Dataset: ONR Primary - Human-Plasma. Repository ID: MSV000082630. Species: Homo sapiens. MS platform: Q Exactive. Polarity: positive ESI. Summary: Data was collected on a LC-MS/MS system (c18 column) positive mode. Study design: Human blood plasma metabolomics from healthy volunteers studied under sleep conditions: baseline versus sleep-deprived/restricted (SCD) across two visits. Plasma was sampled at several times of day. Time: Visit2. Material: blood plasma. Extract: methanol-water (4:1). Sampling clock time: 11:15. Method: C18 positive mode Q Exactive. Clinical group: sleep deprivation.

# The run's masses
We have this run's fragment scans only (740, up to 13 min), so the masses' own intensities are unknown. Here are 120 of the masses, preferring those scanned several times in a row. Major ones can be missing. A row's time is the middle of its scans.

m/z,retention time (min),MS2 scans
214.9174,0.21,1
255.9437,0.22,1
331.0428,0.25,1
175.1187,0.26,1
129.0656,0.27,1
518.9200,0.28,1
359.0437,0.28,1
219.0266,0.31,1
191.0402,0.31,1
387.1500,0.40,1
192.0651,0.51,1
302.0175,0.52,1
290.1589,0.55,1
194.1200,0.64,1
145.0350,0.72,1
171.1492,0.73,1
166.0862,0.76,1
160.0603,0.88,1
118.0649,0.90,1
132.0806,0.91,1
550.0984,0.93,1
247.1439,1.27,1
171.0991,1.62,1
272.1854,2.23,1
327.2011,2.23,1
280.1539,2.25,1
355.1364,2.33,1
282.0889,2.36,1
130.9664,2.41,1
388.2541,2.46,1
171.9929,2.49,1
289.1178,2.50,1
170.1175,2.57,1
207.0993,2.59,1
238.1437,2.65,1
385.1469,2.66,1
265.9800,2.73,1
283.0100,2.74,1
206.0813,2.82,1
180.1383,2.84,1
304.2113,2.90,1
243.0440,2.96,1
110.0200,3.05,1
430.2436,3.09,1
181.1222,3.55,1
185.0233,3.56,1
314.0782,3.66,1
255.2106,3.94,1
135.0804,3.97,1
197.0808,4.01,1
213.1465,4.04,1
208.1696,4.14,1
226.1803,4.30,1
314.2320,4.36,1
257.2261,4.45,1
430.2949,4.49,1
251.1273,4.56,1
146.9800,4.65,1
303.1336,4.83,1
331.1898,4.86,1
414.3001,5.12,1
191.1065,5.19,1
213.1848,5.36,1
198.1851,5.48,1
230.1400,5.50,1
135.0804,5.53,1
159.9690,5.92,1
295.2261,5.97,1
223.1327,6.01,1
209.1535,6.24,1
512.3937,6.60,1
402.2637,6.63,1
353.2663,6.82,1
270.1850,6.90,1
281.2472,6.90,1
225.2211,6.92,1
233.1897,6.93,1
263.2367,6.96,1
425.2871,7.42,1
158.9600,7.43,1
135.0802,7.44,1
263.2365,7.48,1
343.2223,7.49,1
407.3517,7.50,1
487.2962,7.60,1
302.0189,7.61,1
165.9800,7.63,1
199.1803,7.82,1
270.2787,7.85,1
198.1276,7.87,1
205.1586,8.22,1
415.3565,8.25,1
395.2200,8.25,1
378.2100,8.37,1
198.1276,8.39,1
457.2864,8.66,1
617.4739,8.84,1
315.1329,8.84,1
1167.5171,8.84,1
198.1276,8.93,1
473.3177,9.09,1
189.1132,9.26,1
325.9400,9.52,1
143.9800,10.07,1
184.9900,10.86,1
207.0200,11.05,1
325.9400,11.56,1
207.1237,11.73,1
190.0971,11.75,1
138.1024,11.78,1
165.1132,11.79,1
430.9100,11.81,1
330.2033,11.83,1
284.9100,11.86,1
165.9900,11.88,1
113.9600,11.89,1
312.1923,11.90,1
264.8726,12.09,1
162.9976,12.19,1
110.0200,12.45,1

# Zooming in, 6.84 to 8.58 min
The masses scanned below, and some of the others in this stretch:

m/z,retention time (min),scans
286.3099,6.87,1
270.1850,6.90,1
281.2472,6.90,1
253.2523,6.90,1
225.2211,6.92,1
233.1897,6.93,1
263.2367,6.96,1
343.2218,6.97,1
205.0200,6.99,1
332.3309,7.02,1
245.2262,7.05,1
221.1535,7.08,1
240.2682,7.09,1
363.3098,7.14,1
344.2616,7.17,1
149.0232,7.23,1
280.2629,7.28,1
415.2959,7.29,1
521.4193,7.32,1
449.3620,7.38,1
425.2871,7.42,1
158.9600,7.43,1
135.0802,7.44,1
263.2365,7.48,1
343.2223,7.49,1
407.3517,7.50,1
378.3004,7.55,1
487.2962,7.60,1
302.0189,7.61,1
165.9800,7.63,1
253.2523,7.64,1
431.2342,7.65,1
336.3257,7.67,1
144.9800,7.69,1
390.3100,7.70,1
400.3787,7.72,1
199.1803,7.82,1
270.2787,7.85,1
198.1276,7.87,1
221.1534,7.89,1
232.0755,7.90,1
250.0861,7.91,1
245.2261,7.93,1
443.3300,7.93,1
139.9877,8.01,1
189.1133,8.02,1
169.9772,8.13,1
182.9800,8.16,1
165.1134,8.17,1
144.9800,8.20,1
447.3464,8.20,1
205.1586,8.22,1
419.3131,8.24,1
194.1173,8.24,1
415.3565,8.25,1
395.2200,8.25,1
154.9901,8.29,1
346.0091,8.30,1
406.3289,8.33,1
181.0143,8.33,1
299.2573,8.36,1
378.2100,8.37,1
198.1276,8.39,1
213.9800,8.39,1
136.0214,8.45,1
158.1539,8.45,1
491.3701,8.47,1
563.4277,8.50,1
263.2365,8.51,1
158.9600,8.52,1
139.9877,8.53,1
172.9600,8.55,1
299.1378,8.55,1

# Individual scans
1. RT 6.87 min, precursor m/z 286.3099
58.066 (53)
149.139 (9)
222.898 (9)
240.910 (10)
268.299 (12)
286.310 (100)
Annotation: C18H40NO+; most likely C18H39NO as [M+H]+. No structure assigned.
Assigned peaks:
  58.066 C3H8N+
  268.299 C18H38N+ loss of H2O
  286.310 C18H40NO+ precursor

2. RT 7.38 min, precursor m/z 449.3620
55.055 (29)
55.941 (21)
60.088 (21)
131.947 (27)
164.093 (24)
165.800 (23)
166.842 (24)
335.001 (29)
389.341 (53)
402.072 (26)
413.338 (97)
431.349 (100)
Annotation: Tentative composition C28H49O4+.

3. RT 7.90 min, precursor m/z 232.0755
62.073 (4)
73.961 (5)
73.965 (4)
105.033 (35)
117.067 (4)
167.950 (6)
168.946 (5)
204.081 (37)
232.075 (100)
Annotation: Tentative composition C16H10NO+.
Assigned peaks:
  105.033 C7H5O+
  204.081 C15H10N+ loss of CO
  232.075 C16H10NO+ precursor

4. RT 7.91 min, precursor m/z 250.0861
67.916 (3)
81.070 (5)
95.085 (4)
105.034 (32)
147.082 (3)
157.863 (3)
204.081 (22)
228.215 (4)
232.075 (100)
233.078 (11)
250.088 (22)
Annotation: Tentatively 2-Cyano-3,3-diphenylacrylic acid, N#CC(C(=O)O)=C(c1ccccc1)c1ccccc1 (C16H11NO2, [M+H]+).
Candidates for C16H11NO2 [M+H]+, with the chance of each:
  66% 2-Cyano-3,3-diphenylacrylic acid, N#CC(C(=O)O)=C(c1ccccc1)c1ccccc1
  34% something else
Assigned peaks:
  105.034 C7H5O+
  204.081 C15H10N+ loss of CH2O2
  232.075 C16H10NO+ loss of H2O
  250.088 C16H12NO2+ precursor

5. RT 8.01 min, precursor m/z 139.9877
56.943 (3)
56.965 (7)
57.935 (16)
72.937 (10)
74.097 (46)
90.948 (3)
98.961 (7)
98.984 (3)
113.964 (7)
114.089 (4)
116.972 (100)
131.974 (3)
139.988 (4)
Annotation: Reads as inorganic or metal-containing ion. This scan alone may not settle the call.

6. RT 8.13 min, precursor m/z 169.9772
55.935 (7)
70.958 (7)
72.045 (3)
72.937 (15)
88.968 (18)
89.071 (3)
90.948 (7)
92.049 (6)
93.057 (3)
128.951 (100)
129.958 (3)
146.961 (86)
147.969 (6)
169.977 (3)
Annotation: Reads as inorganic or metal-containing ion.

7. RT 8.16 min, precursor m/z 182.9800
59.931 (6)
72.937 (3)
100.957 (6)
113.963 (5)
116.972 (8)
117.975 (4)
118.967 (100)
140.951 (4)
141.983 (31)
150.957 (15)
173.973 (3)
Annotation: Reads as inorganic or metal-containing ion.

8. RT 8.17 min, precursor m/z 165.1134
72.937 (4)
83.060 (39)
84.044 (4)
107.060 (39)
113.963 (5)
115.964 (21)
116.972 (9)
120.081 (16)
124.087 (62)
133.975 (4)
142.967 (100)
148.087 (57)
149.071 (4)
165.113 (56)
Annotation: Tentative composition C8H13N4+.
Assigned peaks:
  83.060 C4H7N2+ loss of C4H6N2
  107.060 C6H7N2+ loss of C2H6N2
  124.087 C6H10N3+ loss of C2H3N
  148.087 C8H10N3+ loss of NH3
  165.113 C8H13N4+ precursor

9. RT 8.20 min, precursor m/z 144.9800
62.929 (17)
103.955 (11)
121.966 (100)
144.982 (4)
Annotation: Reads as inorganic or metal-containing ion. This scan alone may not settle the call.

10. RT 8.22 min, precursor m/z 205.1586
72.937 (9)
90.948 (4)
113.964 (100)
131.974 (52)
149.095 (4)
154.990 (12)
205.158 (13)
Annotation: Tentative composition C14H21O+. This ion alone may not settle the call. Much of the strong signal is not assigned to this ion.

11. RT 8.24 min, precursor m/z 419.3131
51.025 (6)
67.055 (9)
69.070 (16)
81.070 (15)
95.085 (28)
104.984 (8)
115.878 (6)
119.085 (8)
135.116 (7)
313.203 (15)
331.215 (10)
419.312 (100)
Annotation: Tentative composition C24H44NaO4+.
Assigned peaks:
  67.055 C5H7+
  69.070 C5H9+
  81.070 C6H9+
  95.085 C7H11+
  119.085 C9H11+
  135.116 C10H15+
  419.312 C24H44NaO4+ precursor

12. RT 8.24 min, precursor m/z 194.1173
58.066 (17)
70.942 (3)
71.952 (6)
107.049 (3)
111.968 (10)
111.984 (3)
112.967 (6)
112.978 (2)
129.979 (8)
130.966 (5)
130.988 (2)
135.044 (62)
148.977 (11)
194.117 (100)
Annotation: Tentatively (4-carboxyphenyl)methyl-trimethylazanium, C[N+](C)(C)Cc1ccc(C(=O)O)cc1 (C11H16NO2, [M]+).
Candidates for C11H16NO2 [M]+, with the chance of each:
  53% (4-carboxyphenyl)methyl-trimethylazanium, C[N+](C)(C)Cc1ccc(C(=O)O)cc1
  47% something else
Assigned peaks:
  58.066 C3H8N+
  107.049 C7H7O+ loss of C4H9NO
  135.044 C8H7O2+ loss of C3H9N
  194.117 C11H16NO2+ precursor

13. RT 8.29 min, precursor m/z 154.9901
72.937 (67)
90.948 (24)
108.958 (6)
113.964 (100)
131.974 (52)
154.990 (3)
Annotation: Reads as inorganic or metal-containing ion.

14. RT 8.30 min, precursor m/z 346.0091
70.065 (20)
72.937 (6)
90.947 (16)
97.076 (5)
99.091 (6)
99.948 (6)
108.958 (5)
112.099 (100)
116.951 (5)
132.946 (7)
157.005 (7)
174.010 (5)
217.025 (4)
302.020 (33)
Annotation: Reads as iron adduct ion (FeC10H14N2O8+).

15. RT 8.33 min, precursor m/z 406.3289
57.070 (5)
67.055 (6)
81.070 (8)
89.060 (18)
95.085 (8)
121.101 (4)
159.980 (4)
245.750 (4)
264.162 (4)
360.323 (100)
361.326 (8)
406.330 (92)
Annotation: Tentative composition C23H45NNaO3+. This scan alone may not settle the call.
Candidates for C23H45NO3 [M+Na]+, with the chance of each:
  5% 11-(dodecanoylamino)undecanoic acid, CCCCCCCCCCCC(=O)NCCCCCCCCCCC(=O)O
  3% Serinolamide A, CCCCCCCCCCCCCC=CCCC(=O)N(C)C(CO)COC
  92% something else
Assigned peaks:
  57.070 C4H9+
  67.055 C5H7+
  81.070 C6H9+
  95.085 C7H11+
  121.101 C9H13+
  360.323 C22H43NNaO+ loss of CH2O2
  406.330 C23H45NNaO3+ precursor

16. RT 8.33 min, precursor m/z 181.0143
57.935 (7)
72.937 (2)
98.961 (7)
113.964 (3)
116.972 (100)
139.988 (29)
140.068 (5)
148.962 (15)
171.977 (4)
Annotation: Reads as inorganic or metal-containing ion.

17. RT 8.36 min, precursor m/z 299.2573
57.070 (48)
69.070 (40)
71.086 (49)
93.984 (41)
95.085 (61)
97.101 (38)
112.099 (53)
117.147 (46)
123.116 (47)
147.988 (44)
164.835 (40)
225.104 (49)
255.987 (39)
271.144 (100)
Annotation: C18H35O3+; most likely C18H34O3 as [M+H]+. No structure assigned.

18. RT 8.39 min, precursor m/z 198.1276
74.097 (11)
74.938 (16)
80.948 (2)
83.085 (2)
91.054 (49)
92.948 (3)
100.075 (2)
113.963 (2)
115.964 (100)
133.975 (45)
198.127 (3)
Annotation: Composition C14H16N+; not identified further. Much of the strong signal is not assigned to this ion.

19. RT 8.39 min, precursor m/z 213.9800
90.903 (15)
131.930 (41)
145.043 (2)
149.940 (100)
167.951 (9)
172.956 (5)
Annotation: Reads as inorganic or metal-containing ion.

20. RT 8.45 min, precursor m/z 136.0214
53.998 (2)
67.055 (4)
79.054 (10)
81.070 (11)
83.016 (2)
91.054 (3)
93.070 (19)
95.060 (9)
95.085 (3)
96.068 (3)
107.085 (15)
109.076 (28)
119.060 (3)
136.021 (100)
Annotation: Tentative composition C7H6NS+.

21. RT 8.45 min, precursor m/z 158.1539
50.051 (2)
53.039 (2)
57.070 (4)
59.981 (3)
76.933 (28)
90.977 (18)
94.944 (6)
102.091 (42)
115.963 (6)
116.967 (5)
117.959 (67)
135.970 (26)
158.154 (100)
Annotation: C9H20NO+; most likely C9H19NO as [M+H]+. No structure assigned.

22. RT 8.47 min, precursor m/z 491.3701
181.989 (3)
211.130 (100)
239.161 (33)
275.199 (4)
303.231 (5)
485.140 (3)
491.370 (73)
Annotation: Formula: undetermined. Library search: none.

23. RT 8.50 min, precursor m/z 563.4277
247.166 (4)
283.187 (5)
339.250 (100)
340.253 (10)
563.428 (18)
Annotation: Tentative composition C32H60NaO6+.
Assigned peaks:
  247.166 C14H24NaO2+
  283.187 C14H28NaO4+
  339.250 C18H36NaO4+
  563.428 C32H60NaO6+ precursor

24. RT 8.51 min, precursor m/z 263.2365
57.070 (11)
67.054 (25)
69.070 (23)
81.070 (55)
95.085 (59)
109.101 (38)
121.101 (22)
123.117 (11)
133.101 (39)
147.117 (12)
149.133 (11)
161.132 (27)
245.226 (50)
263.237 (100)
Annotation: Composition C18H31O+; not identified further. Likely class: Fatty Acyls.
Assigned peaks:
  57.070 C4H9+
  67.054 C5H7+
  69.070 C5H9+
  81.070 C6H9+
  95.085 C7H11+
  109.101 C8H13+
  121.101 C9H13+
  123.117 C9H15+
  133.101 C10H13+
  147.117 C11H15+
  149.133 C11H17+
  161.132 C12H17+
  245.226 C18H29+ loss of H2O
  263.237 C18H31O+ precursor

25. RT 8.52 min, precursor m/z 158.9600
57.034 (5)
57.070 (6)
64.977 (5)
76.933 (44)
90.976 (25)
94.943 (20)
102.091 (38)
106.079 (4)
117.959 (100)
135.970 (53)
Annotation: Reads as inorganic or metal-containing ion.

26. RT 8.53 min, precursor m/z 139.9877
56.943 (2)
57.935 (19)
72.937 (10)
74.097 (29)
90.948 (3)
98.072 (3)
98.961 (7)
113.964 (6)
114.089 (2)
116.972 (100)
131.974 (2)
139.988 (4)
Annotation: Reads as inorganic or metal-containing ion. This scan alone may not settle the call.

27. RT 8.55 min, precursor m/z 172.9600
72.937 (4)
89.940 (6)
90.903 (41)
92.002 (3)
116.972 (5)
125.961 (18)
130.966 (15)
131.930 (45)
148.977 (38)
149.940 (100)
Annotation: Reads as inorganic or metal-containing ion.

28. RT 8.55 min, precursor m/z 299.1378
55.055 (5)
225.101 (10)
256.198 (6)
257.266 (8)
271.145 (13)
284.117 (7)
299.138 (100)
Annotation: Tentative composition C17H19N2O3+. This scan alone may not settle the call.
Assigned peaks:
  55.055 C4H7+
  225.101 C14H13N2O+ loss of C3H6O2
  271.145 C16H19N2O2+ loss of CO
  299.138 C17H19N2O3+ precursor

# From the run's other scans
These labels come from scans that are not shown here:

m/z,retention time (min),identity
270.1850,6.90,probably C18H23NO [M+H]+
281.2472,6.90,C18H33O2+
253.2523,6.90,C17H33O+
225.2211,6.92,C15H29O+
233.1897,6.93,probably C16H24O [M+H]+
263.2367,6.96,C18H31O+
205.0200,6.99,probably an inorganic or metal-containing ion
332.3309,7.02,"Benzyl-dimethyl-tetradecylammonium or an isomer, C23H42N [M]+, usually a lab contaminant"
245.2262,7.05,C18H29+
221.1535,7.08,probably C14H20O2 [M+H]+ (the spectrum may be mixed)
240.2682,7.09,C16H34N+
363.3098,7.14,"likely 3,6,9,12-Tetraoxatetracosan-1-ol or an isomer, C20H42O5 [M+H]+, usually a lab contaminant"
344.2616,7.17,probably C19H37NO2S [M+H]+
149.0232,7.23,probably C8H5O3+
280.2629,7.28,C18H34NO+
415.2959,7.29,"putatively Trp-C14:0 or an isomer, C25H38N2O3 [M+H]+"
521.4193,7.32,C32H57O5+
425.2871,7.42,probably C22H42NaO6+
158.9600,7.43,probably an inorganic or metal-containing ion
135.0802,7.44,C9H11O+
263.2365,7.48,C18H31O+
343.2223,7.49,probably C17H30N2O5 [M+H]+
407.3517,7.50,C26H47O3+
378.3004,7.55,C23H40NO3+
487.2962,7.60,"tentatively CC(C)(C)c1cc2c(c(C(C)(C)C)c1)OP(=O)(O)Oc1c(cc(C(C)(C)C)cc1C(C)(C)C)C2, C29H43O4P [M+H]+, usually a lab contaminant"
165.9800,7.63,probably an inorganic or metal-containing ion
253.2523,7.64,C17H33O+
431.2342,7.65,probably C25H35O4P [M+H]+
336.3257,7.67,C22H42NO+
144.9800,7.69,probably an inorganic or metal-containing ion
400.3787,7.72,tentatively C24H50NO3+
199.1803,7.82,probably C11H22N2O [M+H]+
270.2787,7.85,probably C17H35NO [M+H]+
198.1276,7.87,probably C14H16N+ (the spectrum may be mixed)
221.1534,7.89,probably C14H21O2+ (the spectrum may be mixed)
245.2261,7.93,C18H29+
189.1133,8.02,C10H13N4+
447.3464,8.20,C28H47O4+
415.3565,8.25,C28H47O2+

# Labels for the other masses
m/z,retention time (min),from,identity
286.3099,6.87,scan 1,probably C18H39NO [M+H]+
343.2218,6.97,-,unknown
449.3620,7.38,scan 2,tentatively C28H49O4+
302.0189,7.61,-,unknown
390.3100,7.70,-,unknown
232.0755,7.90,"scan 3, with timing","probably [M+H-H2O]+ of the molecule that gives 250.0861 (tentatively 2-Cyano-3,3-diphenylacrylic acid)"
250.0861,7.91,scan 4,"tentatively 2-Cyano-3,3-diphenylacrylic acid, C16H11NO2 [M+H]+"
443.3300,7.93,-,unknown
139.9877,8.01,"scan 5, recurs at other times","probably an inorganic or metal-containing ion (perhaps background, or a peak's tail)"
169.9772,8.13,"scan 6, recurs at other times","probably an inorganic or metal-containing ion (perhaps background, or a peak's tail)"
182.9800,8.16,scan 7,probably an inorganic or metal-containing ion
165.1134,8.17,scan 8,tentatively C8H13N4+
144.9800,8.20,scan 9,probably an inorganic or metal-containing ion
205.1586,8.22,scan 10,tentatively C14H21O+ (the spectrum may be mixed)
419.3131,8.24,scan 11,tentatively C24H44NaO4+
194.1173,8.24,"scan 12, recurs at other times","tentatively (4-carboxyphenyl)methyl-trimethylazanium, C11H16NO2 [M]+, usually a lab contaminant (perhaps background, or a peak's tail)"
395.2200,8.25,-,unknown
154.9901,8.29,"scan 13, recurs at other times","probably an inorganic or metal-containing ion (perhaps background, or a peak's tail)"
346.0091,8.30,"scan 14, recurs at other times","probably an iron adduct ion (perhaps background, or a peak's tail)"
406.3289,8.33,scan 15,tentatively C23H45NNaO3+
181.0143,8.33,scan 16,probably an inorganic or metal-containing ion
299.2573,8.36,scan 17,probably C18H34O3 [M+H]+
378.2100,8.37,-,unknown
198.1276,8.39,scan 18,probably C14H16N+ (the spectrum may be mixed)
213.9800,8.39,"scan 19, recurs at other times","probably an inorganic or metal-containing ion (perhaps background, or a peak's tail)"
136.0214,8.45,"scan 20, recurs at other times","tentatively C7H6NS+ (perhaps background, or a peak's tail)"
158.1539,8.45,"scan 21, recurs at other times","probably C9H19NO [M+H]+ (perhaps background, or a peak's tail)"
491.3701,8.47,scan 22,unknown
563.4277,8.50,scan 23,tentatively C32H60NaO6+
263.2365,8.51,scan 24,C18H31O+
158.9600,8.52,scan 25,probably an inorganic or metal-containing ion
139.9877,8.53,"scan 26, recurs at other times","probably an inorganic or metal-containing ion (perhaps background, or a peak's tail)"
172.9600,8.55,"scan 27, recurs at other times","probably an inorganic or metal-containing ion (perhaps background, or a peak's tail)"
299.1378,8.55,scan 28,tentatively C17H19N2O3+

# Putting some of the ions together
- At 7.91 min, 2 masses probably come from one molecule, tentatively 2-Cyano-3,3-diphenylacrylic acid (C16H11NO2): 250.0861 [M+H]+ and 232.0755 [M+H-H2O]+.